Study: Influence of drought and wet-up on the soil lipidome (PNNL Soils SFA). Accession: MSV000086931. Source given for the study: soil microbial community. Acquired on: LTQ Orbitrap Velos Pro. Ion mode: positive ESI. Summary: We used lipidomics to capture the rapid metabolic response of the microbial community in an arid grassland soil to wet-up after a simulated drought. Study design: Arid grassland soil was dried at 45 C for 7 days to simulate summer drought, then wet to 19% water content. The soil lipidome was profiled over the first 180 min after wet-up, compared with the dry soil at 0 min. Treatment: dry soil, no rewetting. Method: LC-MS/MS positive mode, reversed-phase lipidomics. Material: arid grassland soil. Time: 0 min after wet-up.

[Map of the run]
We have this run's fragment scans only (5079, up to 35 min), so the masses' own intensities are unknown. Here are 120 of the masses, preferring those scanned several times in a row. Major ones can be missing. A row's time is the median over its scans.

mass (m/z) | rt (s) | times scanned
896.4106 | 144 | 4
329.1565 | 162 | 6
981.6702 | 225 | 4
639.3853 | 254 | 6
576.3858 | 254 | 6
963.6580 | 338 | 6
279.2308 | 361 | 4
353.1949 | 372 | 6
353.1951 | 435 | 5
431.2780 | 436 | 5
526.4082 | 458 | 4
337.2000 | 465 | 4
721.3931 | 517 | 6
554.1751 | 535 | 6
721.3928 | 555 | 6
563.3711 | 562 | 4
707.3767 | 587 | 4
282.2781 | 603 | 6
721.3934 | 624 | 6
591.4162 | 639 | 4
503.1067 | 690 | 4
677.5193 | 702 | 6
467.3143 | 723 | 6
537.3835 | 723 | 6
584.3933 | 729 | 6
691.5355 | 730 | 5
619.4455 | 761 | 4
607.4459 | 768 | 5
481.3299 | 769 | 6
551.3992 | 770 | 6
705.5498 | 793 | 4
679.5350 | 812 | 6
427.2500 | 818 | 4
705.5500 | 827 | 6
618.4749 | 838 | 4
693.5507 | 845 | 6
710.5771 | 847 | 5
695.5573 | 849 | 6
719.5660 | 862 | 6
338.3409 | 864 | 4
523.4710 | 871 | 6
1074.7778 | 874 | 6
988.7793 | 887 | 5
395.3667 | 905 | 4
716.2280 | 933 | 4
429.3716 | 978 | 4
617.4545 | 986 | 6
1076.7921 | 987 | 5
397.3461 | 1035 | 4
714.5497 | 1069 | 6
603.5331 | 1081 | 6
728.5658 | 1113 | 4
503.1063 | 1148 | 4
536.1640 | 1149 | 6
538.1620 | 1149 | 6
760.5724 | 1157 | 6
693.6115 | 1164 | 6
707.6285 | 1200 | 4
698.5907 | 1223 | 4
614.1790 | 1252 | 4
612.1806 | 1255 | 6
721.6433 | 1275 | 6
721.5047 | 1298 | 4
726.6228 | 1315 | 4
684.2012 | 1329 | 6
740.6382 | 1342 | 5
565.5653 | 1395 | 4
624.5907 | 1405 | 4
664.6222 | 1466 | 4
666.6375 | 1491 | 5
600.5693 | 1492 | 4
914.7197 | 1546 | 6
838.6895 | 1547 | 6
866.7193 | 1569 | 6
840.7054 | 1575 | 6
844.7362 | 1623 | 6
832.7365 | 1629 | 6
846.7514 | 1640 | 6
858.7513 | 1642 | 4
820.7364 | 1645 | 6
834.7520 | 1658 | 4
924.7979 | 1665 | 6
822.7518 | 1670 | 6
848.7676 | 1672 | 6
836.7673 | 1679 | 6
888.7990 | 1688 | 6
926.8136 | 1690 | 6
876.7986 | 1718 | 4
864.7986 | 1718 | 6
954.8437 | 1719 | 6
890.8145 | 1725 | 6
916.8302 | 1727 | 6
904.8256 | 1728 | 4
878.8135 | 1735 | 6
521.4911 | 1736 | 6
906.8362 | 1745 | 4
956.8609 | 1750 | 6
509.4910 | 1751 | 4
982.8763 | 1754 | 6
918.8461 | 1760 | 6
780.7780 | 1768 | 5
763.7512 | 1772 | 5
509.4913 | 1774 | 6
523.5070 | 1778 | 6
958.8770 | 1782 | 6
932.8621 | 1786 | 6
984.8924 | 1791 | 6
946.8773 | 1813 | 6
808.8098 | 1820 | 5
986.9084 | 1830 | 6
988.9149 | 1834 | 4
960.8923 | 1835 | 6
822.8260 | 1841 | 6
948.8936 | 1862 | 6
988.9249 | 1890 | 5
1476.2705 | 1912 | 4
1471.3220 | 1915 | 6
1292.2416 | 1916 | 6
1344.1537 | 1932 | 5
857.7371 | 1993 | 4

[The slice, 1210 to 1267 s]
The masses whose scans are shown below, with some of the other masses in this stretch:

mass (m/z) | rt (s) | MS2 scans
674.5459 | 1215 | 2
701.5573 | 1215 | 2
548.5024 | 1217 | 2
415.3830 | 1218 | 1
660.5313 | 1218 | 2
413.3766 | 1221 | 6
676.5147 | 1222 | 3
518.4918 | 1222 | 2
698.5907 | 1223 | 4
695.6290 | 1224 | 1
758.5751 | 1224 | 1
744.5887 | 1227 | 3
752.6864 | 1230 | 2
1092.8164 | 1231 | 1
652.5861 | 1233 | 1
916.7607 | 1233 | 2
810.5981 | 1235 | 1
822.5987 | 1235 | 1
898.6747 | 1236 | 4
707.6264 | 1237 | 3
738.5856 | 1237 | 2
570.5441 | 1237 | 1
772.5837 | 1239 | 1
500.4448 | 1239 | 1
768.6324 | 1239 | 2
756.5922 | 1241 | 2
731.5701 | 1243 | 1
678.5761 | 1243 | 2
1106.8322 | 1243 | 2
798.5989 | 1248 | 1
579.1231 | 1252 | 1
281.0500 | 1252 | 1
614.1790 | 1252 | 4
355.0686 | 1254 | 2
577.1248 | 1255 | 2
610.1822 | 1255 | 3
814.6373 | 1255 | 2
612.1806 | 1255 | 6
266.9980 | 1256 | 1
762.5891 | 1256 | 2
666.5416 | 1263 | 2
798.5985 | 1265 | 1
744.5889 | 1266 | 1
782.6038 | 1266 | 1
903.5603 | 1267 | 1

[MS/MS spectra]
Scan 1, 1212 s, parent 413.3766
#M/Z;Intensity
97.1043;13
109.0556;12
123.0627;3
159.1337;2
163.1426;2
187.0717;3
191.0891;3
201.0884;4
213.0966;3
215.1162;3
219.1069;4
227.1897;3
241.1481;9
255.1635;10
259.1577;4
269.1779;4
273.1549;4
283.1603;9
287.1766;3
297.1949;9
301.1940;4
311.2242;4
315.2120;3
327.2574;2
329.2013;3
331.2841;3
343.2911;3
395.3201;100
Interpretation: Ion formula probably C29H49O+. This scan alone may not settle the call. Some main peaks are unassigned, so the spectrum may be mixed.

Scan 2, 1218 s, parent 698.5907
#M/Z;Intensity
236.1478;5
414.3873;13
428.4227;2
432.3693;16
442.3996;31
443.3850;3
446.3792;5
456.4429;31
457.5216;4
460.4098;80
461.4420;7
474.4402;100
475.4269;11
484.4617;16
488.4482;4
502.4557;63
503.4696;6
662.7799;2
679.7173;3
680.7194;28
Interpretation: The ion is C41H80NO7+. This scan alone may not settle the call. (p = 0.98).
Annotated peaks:
  m/z 236.1478 C10H22NO5+
  m/z 474.4402 C32H58O2+•

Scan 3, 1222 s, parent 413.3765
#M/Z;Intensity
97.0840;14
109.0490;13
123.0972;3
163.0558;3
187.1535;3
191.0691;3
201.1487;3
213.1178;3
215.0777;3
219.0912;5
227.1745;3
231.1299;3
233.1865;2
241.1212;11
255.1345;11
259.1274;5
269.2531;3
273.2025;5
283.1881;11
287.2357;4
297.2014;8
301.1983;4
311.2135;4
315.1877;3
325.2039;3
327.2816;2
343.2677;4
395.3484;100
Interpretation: The ion is C29H49O+. This scan alone may not settle the call. Some main peaks are unassigned, so the spectrum may be mixed.

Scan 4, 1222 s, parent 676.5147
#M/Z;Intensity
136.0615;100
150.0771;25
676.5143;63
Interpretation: Reads as inorganic or metal-containing ion. This scan alone may not settle the call. (p = 0.78)

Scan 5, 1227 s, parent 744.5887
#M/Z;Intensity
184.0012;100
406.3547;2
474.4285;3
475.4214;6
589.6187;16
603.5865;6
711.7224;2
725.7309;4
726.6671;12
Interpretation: Ion formula probably C42H83NO7P+. This scan alone may not settle the call.

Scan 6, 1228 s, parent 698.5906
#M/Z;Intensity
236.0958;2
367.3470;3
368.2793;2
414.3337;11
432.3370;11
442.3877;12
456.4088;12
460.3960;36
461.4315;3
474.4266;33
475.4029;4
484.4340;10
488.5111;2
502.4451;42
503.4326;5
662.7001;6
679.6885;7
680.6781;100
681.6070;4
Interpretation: The ion is C41H80NO7+. This scan alone may not settle the call.

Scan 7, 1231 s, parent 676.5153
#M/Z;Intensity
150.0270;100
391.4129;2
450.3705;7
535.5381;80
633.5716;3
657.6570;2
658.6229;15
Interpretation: Reads as inorganic or metal-containing ion. This scan alone may not settle the call. (p = 0.78)

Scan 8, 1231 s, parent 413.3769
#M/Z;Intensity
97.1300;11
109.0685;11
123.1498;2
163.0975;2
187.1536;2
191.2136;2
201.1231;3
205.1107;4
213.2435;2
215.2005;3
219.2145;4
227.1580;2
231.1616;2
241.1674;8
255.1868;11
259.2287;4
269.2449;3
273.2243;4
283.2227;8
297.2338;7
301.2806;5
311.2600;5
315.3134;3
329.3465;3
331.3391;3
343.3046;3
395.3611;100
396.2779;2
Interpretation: Ion formula probably C29H49O+.

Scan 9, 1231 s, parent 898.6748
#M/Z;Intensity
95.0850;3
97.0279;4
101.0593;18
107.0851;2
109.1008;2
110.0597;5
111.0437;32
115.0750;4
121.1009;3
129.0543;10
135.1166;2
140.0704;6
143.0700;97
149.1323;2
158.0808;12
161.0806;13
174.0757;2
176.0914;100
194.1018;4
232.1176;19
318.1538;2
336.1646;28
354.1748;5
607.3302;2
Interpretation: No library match. Formula: undetermined. Fragments with one fitting formula: 161.0806 C7H13O4+, 158.0808 C7H12NO3+, 143.0700 C7H11O3+, 140.0704 C7H10NO2+, 129.0543 C6H9O3+, 111.0437 C6H7O2+, 101.0593 C5H9O2+.

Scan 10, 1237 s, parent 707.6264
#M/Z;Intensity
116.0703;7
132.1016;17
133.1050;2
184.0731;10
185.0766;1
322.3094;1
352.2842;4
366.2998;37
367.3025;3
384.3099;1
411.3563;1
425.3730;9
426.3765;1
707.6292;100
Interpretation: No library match. Formula candidates: C43H83N2O5+, score 0.50. Fragments with one fitting formula: 132.1016 C6H14NO2+, 116.0703 C5H10NO2+.

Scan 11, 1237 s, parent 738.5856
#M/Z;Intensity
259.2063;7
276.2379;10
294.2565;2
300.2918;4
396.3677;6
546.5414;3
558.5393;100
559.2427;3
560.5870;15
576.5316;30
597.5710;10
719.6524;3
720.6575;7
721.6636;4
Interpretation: The ion is C43H80NO8+. This scan alone may not settle the call.

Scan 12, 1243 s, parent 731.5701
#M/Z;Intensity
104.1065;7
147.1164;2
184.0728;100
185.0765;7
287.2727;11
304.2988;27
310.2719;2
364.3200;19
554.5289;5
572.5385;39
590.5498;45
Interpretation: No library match. Formula candidates: C40H80N2O7P+, score 0.14. Precursor loses C2H8NO4P to 590.5498. Fragments with one fitting formula: 104.1065 C5H14NO+.

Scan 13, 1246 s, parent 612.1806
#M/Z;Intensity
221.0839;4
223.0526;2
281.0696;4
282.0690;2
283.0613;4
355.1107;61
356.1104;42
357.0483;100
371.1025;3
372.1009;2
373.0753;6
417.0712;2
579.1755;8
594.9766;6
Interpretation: Reads as siloxane background ion. This scan alone may not settle the call. (p = 0.93)

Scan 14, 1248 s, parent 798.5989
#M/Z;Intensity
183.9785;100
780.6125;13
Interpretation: Ion formula probably C45H85NO8P+.

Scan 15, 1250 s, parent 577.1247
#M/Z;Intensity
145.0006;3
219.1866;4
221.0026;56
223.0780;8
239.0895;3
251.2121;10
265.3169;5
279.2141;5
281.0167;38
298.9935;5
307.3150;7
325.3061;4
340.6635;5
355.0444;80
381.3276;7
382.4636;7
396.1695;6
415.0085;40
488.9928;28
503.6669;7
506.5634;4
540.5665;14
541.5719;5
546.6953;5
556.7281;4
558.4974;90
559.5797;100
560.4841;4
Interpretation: Reads as siloxane background ion. This scan alone may not settle the call. (p = 0.93)

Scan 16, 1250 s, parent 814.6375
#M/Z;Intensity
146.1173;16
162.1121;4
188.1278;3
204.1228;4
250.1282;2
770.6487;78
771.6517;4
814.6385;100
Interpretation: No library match. Formula: undetermined. Precursor loses CO2 to 770.6487. Fragments with one fitting formula: 146.1173 C7H16NO2+.

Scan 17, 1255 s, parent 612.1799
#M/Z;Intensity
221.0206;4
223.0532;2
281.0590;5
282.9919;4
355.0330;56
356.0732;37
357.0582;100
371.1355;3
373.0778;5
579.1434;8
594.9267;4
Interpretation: Reads as siloxane background ion. This scan alone may not settle the call. (p = 0.93)

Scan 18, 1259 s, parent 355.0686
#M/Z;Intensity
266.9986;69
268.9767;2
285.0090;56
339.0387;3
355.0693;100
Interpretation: Reads as siloxane background ion. (p = 0.95)

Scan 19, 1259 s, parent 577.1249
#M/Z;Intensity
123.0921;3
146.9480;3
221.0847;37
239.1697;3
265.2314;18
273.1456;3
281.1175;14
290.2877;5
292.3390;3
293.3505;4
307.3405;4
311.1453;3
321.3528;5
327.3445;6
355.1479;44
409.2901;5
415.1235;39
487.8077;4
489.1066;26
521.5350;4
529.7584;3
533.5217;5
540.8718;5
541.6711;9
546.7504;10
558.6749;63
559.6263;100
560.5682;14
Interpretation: Reads as siloxane background ion. This scan alone may not settle the call. (p = 0.93)

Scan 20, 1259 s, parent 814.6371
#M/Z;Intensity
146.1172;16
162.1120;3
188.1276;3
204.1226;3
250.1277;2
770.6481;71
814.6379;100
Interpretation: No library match. Formula: undetermined. Precursor loses CO2 to 770.6481. Fragments with one fitting formula: 146.1172 C7H16NO2+.

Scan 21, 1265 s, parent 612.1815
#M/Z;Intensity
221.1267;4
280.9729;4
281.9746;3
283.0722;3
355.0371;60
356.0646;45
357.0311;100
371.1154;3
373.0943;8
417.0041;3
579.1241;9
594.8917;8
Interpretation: Reads as siloxane background ion. This scan alone may not settle the call. (p = 0.93)

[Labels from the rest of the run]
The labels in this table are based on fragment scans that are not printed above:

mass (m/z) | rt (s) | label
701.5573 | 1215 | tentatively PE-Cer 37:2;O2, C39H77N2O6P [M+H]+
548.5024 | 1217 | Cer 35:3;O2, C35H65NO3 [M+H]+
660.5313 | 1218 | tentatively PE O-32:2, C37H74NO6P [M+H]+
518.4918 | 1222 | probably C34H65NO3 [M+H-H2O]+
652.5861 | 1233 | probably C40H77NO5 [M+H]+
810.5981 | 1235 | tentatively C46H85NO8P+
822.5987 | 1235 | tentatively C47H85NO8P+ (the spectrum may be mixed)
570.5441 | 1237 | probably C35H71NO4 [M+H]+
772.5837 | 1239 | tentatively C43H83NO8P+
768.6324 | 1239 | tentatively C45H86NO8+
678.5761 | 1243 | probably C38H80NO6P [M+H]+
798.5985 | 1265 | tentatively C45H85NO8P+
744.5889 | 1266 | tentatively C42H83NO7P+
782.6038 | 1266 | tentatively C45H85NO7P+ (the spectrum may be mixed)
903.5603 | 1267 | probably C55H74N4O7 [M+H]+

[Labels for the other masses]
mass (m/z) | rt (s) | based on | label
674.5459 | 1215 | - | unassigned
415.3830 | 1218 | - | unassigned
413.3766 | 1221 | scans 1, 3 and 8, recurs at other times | tentatively C29H49O+ (the spectrum may be mixed) (perhaps background, or a peak's tail)
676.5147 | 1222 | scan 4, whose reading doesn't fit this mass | unassigned
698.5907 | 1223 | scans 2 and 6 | probably C41H80NO7+
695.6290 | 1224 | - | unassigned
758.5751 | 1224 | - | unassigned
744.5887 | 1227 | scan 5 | tentatively C42H83NO7P+
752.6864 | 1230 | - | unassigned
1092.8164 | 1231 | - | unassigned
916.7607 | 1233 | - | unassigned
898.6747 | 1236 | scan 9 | unassigned
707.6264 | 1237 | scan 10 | unassigned
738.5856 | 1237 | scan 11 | probably C43H80NO8+
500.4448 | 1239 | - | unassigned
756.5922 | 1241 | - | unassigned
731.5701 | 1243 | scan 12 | unassigned
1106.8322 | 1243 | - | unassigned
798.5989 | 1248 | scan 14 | tentatively C45H85NO8P+
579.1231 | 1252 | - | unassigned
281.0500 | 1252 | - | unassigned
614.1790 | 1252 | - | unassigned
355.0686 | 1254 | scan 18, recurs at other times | probably a siloxane background ion (perhaps background, or a peak's tail)
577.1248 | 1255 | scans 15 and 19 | probably a siloxane background ion
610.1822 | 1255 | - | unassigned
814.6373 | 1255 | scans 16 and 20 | unassigned
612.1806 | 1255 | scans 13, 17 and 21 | probably a siloxane background ion
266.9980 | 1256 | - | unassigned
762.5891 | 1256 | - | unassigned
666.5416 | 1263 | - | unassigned